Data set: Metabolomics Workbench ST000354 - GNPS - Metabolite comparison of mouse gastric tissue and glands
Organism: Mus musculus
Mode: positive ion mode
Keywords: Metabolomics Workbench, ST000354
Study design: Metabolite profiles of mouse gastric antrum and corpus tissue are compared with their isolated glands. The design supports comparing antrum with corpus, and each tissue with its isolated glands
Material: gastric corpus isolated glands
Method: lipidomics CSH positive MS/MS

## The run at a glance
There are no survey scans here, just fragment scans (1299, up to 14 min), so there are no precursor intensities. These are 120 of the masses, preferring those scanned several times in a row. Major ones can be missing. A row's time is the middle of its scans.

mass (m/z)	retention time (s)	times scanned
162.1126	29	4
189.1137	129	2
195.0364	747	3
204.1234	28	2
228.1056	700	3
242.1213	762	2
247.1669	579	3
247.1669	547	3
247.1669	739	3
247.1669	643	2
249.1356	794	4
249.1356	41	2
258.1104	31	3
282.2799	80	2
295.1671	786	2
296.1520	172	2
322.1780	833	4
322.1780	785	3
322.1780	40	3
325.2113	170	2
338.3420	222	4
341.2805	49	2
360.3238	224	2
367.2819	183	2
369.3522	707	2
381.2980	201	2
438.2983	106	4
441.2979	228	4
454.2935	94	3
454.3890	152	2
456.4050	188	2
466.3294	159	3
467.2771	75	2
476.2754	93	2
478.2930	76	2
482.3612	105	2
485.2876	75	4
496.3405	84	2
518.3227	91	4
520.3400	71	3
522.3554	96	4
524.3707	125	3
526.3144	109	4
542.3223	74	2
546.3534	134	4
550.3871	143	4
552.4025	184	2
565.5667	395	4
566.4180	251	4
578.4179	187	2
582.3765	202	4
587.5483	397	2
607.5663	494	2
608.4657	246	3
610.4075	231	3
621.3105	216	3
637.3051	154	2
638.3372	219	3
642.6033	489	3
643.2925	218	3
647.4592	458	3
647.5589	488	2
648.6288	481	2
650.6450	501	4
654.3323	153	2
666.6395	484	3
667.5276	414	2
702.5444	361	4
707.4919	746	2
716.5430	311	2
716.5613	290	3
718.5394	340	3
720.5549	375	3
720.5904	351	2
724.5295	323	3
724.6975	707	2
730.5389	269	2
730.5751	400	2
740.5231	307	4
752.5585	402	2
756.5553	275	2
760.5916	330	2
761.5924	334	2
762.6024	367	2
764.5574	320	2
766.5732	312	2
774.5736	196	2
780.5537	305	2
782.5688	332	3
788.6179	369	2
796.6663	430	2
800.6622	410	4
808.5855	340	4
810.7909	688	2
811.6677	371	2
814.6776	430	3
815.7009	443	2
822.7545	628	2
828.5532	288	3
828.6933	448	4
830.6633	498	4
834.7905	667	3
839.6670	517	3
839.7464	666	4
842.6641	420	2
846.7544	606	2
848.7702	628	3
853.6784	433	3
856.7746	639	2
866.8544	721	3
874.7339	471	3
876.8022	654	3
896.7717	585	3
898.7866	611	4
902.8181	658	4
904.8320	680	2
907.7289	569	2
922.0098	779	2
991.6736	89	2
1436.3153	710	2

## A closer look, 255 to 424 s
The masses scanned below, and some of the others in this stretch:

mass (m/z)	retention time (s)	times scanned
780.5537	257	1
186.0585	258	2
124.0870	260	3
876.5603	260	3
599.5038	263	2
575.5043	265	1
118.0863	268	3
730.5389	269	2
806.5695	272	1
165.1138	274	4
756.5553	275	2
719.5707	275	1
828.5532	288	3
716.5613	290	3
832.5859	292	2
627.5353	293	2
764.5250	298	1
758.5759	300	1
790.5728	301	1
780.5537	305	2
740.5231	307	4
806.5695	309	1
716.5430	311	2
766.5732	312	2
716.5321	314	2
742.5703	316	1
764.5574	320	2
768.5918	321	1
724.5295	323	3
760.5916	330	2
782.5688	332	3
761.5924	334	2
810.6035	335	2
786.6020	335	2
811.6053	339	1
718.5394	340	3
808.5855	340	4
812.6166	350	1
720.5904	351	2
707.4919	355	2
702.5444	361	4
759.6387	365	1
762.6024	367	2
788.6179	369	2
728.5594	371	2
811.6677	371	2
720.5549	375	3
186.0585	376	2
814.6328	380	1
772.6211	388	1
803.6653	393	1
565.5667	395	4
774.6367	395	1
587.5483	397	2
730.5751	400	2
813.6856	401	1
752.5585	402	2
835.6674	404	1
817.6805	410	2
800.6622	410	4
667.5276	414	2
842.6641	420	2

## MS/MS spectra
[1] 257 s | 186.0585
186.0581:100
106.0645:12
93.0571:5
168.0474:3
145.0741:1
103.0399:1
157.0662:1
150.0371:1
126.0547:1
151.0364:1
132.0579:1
Ion C8H12NO2S+, likely [M+H]+ of C8H11NO2S; structure open.
Fragment ions: 186.0581 C8H12NO2S+ (precursor); 168.0474 C8H10NOS+ (loss of H2O); 150.0371 C8H8NS+ (loss of 2 H2O); 126.0547 C6H8NO2+ (loss of C2H4S); 106.0645 C7H8N+ (loss of CH4O2S); 93.0571 C6H7N+•

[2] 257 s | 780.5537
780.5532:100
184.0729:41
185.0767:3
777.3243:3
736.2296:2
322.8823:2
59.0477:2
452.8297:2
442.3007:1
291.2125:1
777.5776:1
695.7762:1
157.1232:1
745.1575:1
Fragments are those of a phosphatidylcholine. Mass fits PC 36:5, C44H78NO8P, as [M+H]+.
Fragment ions: 780.5532 C44H79NO8P+ (precursor); 184.0729 C5H15NO4P+

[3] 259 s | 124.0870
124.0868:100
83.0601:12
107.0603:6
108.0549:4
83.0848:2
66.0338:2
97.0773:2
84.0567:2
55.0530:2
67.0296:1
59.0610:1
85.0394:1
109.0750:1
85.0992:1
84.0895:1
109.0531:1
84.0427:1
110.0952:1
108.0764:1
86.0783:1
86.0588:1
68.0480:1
The ion is C6H10N3+.
Fragment ions: 124.0868 C6H10N3+ (precursor); 108.0549 C5H6N3+ (loss of CH4); 107.0603 C6H7N2+ (loss of NH3); 83.0601 C4H7N2+ (loss of C2H3N); 67.0296 C3H3N2+ (loss of C3H7N); 66.0338 C4H4N+ (loss of C2H6N2); 59.0610 C2H7N2+ (loss of C4H3N)

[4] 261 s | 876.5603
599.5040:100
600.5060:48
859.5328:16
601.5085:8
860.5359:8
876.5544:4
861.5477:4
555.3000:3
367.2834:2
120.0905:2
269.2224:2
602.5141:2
Lipid: PI 36:4 (C45H79O13P, [M+NH4]+).
Fragment ions: 876.5544 C45H83NO13P+ (precursor); 859.5328 C45H80O13P+ (loss of NH3); 599.5040 C39H67O4+

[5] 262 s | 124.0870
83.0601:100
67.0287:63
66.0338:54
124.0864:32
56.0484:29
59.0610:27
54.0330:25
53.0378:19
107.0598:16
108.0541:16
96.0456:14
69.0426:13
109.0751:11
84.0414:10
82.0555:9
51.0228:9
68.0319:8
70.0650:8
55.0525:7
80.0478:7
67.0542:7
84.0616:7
The ion is C6H10N3+. Class: Diazines.
Fragment ions: 124.0864 C6H10N3+ (precursor); 107.0598 C6H7N2+ (loss of NH3); 83.0601 C4H7N2+ (loss of C2H3N); 70.0650 C4H8N+ (loss of C2H2N2); 67.0542 C5H7+ (loss of CH3N3); 67.0287 C3H3N2+ (loss of C3H7N); 66.0338 C4H4N+ (loss of C2H6N2); 59.0610 C2H7N2+ (loss of C4H3N); 54.0330 C3H4N+ (loss of C3H6N2); 53.0378 C4H5+ (loss of C2H5N3); 51.0228 C4H3+ (loss of C2H7N3)

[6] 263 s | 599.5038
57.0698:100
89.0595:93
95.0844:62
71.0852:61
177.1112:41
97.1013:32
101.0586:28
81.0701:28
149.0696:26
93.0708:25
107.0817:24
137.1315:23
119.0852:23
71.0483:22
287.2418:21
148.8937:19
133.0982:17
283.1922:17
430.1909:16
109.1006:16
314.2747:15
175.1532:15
Ion formula probably C39H67O4+.
Fragment ions: 137.1315 C10H17+; 119.0852 C9H11+; 109.1006 C8H13+; 97.1013 C7H13+; 93.0708 C7H9+; 81.0701 C6H9+; 71.0852 C5H11+; 71.0483 C4H7O+; 57.0698 C4H9+

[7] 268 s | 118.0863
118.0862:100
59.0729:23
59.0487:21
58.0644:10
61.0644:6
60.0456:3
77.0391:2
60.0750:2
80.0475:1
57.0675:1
The ion is C5H12NO2+.
Fragment ions: 118.0862 C5H12NO2+ (precursor); 61.0644 C3H9O+ (loss of C2H3NO); 59.0487 C3H7O+ (loss of C2H5NO); 58.0644 C3H8N+ (loss of C2H4O2)
Structure candidates for C5H12NO2 [M]+, most likely first: 0.26 methoxycarbonyl(trimethyl)azanium, COC(=O)[N+](C)(C)C; 0.04 C[N+](C)(C)COC=O (in silico); 0.70 not listed

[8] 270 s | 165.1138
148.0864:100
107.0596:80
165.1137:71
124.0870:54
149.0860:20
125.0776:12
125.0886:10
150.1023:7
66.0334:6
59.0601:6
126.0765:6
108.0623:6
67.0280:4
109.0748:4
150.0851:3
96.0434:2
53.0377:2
The ion is C8H13N4+.
Fragment ions: 165.1137 C8H13N4+ (precursor); 148.0864 C8H10N3+ (loss of NH3); 124.0870 C6H10N3+ (loss of C2H3N); 107.0596 C6H7N2+ (loss of C2H6N2); 66.0334 C4H4N+ (loss of C4H9N3); 59.0601 C2H7N2+

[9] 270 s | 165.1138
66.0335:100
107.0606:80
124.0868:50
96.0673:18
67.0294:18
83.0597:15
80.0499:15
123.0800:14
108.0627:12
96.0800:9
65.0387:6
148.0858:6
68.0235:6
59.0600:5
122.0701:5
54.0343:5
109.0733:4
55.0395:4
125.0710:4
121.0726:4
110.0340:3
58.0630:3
The ion is C8H13N4+.
Fragment ions: 124.0868 C6H10N3+ (loss of C2H3N); 123.0800 C6H9N3+•; 107.0606 C6H7N2+ (loss of C2H6N2); 96.0800 C6H10N+ (loss of C2H3N3); 83.0597 C4H7N2+ (loss of C4H6N2); 80.0499 C5H6N+ (loss of C3H7N3); 67.0294 C3H3N2+ (loss of C5H10N2); 66.0335 C4H4N+ (loss of C4H9N3); 65.0387 C5H5+; 59.0600 C2H7N2+; 54.0343 C3H4N+

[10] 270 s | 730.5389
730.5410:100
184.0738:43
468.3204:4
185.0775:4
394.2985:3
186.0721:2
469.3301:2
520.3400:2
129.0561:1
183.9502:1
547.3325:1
Level 3: PC 32:2 | C40H76NO8P | [M+H]+. Only the total of carbons and double bonds is known.
Fragment ions: 730.5410 C40H77NO8P+ (precursor); 469.3301 C23H50O7P+; 184.0738 C5H15NO4P+

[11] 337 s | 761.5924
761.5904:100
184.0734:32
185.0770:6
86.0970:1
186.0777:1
Likely the lipid PC 34:1 (C42H82NO8P, [M+H]+). What was isolated is the M+1 isotope of that ion.

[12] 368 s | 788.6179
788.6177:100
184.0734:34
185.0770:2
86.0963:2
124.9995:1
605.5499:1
Level 3: PC 36:1 | C44H86NO8P | [M+H]+.
Fragment ions: 788.6177 C44H87NO8P+ (precursor); 184.0734 C5H15NO4P+; 86.0963 C5H12N+

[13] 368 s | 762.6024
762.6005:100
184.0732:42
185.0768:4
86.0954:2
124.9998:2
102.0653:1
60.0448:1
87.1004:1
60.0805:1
Level 3: PC 34:0 | C42H84NO8P | [M+H]+. Only the total of carbons and double bonds is known.
Fragment ions: 762.6005 C42H85NO8P+ (precursor); 184.0732 C5H15NO4P+

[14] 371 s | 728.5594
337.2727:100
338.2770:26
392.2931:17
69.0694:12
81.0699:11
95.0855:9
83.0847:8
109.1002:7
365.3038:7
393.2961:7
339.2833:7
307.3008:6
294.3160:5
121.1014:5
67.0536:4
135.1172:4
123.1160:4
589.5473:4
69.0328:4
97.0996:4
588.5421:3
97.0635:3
The ion is C41H79NO7P+. Class: Glycerophospholipids.
Fragment ions: 365.3038 C23H41O3+; 337.2727 C21H37O3+; 294.3160 C20H40N+; 135.1172 C10H15+; 121.1014 C9H13+; 109.1002 C8H13+; 95.0855 C7H11+; 83.0847 C6H11+; 81.0699 C6H9+; 69.0694 C5H9+; 67.0536 C5H7+

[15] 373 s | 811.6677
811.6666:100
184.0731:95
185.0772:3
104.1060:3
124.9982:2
Level 3: SM 42:3;O2 | C47H91N2O6P | [M+H]+.
Fragment ions: 811.6666 C47H92N2O6P+ (precursor); 184.0731 C5H15NO4P+

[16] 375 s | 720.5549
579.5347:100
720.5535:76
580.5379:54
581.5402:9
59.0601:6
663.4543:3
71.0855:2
phosphatidylethanolamine; PE 34:0; C39H78NO8P; [M+H]+.
Fragment ions: 720.5535 C39H79NO8P+ (precursor); 579.5347 C37H71O4+

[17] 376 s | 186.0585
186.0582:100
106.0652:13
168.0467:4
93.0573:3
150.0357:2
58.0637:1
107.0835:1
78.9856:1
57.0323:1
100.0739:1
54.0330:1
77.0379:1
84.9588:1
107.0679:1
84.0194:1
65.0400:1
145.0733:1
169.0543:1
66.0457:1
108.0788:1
Ion C8H12NO2S+, likely [M+H]+ of C8H11NO2S; structure open. Class: Pyridines and derivatives. A better scan would help confirm this.
Fragment ions: 186.0582 C8H12NO2S+ (precursor); 168.0467 C8H10NOS+ (loss of H2O); 106.0652 C7H8N+ (loss of CH4O2S); 93.0573 C6H7N+•; 78.9856 CH3O2S+; 77.0379 C6H5+; 54.0330 C3H4N+

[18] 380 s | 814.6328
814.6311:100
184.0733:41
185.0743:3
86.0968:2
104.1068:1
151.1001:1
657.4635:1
PC 38:2, C46H88NO8P, [M+H]+; phosphatidylcholine by its class-specific fragments.
Fragment ions: 814.6311 C46H89NO8P+ (precursor); 184.0733 C5H15NO4P+; 86.0968 C5H12N+

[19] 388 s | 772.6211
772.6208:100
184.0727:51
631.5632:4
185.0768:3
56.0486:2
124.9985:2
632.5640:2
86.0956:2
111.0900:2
Lipid: PC O-36:2 (C44H86NO7P, [M+H]+). Sum composition; the individual chains are not resolved.
Fragment ions: 772.6208 C44H87NO7P+ (precursor); 631.5632 C41H75O4+; 184.0727 C5H15NO4P+; 56.0486 C3H6N+

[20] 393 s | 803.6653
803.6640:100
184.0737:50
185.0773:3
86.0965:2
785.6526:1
Ion formula probably C45H92N2O7P+.
Fragment ions: 803.6640 C45H92N2O7P+ (precursor); 184.0737 C5H15NO4P+

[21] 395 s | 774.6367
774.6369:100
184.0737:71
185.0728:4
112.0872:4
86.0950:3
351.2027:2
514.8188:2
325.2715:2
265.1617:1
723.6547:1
ether phosphatidylcholine; PC O-36:1; C44H88NO7P; [M+H]+. Only the total of carbons and double bonds is known.
Fragment ions: 774.6369 C44H89NO7P+ (precursor); 184.0737 C5H15NO4P+

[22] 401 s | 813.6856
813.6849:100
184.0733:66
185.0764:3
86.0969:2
Level 3: SM 42:2;O2 | C47H93N2O6P | [M+H]+. Sum composition; the individual chains are not resolved.
Fragment ions: 813.6849 C47H94N2O6P+ (precursor); 184.0733 C5H15NO4P+

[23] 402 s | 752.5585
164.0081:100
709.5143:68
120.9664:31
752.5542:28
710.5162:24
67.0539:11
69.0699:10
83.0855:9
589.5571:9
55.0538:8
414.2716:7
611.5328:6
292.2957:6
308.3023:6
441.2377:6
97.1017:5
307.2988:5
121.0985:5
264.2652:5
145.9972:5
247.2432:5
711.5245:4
A weak lead: PE O-36:2, C41H80NO7P, [M+Na]+.
Fragment ions: 752.5542 C41H80NNaO7P+ (precursor); 709.5143 C39H75NaO7P+ (loss of C2H5N); 589.5571 C39H73O3+; 441.2377 C21H39NaO6P+; 307.2988 C21H39O+; 264.2652 C16H35NNa+; 164.0081 C2H8NNaO4P+; 145.9972 C2H6NNaO3P+; 97.1017 C7H13+; 83.0855 C6H11+; 69.0699 C5H9+; 67.0539 C5H7+; 55.0538 C4H7+

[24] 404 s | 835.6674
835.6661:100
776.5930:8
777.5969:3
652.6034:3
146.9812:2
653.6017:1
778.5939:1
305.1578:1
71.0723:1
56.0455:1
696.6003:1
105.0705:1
Comes out with scan 22, and the two masses fit one molecule, C47H93N2O6P, as [M+H]+ there and [M+Na]+ here. [M+Na]+ of SM 42:2;O2, C47H93N2O6P.
Fragment ions: 835.6661 C47H93N2NaO6P+ (precursor); 776.5930 C44H84NNaO6P+ (loss of C3H9N); 652.6034 C44H78NO2+; 146.9812 C2H5NaO4P+; 105.0705 C8H9+

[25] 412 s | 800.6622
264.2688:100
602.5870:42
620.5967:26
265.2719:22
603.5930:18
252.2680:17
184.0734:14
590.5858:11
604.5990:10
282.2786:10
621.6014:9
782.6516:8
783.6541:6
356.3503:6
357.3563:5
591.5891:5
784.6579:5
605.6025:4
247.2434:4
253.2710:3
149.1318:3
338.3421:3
Ion C46H90NO9+, likely [M+H]+ of C46H89NO9; structure open. Class: Fatty Acyls.
Fragment ions: 782.6516 C46H88NO8+ (loss of H2O); 620.5967 C40H78NO3+; 602.5870 C40H76NO2+; 590.5858 C39H76NO2+; 282.2786 C18H36NO+; 264.2688 C18H34N+; 252.2680 C17H34N+

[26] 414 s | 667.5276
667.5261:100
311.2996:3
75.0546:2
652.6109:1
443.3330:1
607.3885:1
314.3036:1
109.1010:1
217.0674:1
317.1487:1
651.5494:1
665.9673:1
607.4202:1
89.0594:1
Small ions: 109.1010 C8H13+, 89.0594 C4H9O2+, 75.0546 C2H7N2O+.

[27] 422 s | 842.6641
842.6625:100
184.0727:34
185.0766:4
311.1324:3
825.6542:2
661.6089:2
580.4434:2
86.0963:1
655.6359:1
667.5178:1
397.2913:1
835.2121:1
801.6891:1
PC 40:2, C48H92NO8P, [M+H]+; phosphatidylcholine by its class-specific fragments. Only the total of carbons and double bonds is known.
Fragment ions: 842.6625 C48H93NO8P+ (precursor); 184.0727 C5H15NO4P+

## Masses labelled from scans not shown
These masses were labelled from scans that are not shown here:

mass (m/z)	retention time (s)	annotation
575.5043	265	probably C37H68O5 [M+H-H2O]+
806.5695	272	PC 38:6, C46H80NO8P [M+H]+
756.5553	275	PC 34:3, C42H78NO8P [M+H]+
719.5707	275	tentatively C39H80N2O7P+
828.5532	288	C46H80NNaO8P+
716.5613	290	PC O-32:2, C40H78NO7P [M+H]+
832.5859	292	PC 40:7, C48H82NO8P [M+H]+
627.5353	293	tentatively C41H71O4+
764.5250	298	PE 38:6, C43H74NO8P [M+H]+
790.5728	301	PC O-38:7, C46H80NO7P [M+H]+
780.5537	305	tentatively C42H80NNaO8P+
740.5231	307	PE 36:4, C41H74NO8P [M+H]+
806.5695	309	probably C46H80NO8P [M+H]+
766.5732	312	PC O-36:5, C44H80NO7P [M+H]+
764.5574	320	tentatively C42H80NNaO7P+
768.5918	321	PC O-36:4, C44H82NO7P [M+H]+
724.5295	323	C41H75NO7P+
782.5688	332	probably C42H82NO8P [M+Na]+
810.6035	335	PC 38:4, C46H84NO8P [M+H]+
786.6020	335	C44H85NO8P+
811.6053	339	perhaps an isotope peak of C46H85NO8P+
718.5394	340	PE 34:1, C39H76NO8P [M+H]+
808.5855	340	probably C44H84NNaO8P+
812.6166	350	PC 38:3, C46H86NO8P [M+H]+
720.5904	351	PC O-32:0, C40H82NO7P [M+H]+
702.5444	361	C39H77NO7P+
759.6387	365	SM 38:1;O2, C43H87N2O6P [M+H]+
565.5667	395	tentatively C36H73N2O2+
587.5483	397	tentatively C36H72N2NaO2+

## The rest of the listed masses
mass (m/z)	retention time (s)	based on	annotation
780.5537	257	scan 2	PC 36:5, C44H78NO8P [M+H]+
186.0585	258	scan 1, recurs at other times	probably C8H11NO2S [M+H]+ (perhaps background, or a peak's tail)
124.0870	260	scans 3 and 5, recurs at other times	C6H10N3+ (perhaps background, or a peak's tail)
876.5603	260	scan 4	PI 36:4, C45H79O13P [M+NH4]+
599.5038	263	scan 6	tentatively C39H67O4+
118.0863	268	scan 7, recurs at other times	C5H12NO2+ (perhaps background, or a peak's tail)
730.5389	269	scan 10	PC 32:2, C40H76NO8P [M+H]+
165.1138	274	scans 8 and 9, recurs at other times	C8H13N4+ (perhaps background, or a peak's tail)
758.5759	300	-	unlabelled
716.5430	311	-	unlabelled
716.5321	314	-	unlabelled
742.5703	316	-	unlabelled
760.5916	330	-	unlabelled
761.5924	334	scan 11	perhaps an isotope peak of C42H83NO8P+
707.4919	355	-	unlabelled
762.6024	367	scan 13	PC 34:0, C42H84NO8P [M+H]+
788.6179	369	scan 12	PC 36:1, C44H86NO8P [M+H]+
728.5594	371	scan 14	C41H79NO7P+
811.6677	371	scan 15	SM 42:3;O2, C47H91N2O6P [M+H]+
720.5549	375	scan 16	PE 34:0, C39H78NO8P [M+H]+
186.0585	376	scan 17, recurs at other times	probably C8H11NO2S [M+H]+ (perhaps background, or a peak's tail)
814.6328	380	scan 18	PC 38:2, C46H88NO8P [M+H]+
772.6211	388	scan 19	PC O-36:2, C44H86NO7P [M+H]+
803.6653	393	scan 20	tentatively C45H92N2O7P+
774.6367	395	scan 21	PC O-36:1, C44H88NO7P [M+H]+
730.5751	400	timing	probably [M+H]+ of the molecule that gives 752.5585 (tentatively PE O-36:2)
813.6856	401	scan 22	SM 42:2;O2, C47H93N2O6P [M+H]+
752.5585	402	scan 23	tentatively PE O-36:2, C41H80NO7P [M+Na]+
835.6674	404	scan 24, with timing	probably [M+Na]+ of the molecule that gives 813.6856 (SM 42:2;O2)
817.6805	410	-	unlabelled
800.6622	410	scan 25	probably C46H89NO9 [M+H]+
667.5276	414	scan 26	unlabelled
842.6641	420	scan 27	PC 40:2, C48H92NO8P [M+H]+

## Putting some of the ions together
- At 401 s, 2 masses probably come from one molecule, SM 42:2;O2 (C47H93N2O6P): 813.6856 [M+H]+ and 835.6674 [M+Na]+.
- At 402 s, 2 masses probably come from one molecule, tentatively PE O-36:2 (C41H80NO7P): 752.5585 [M+Na]+ and 730.5751 [M+H]+.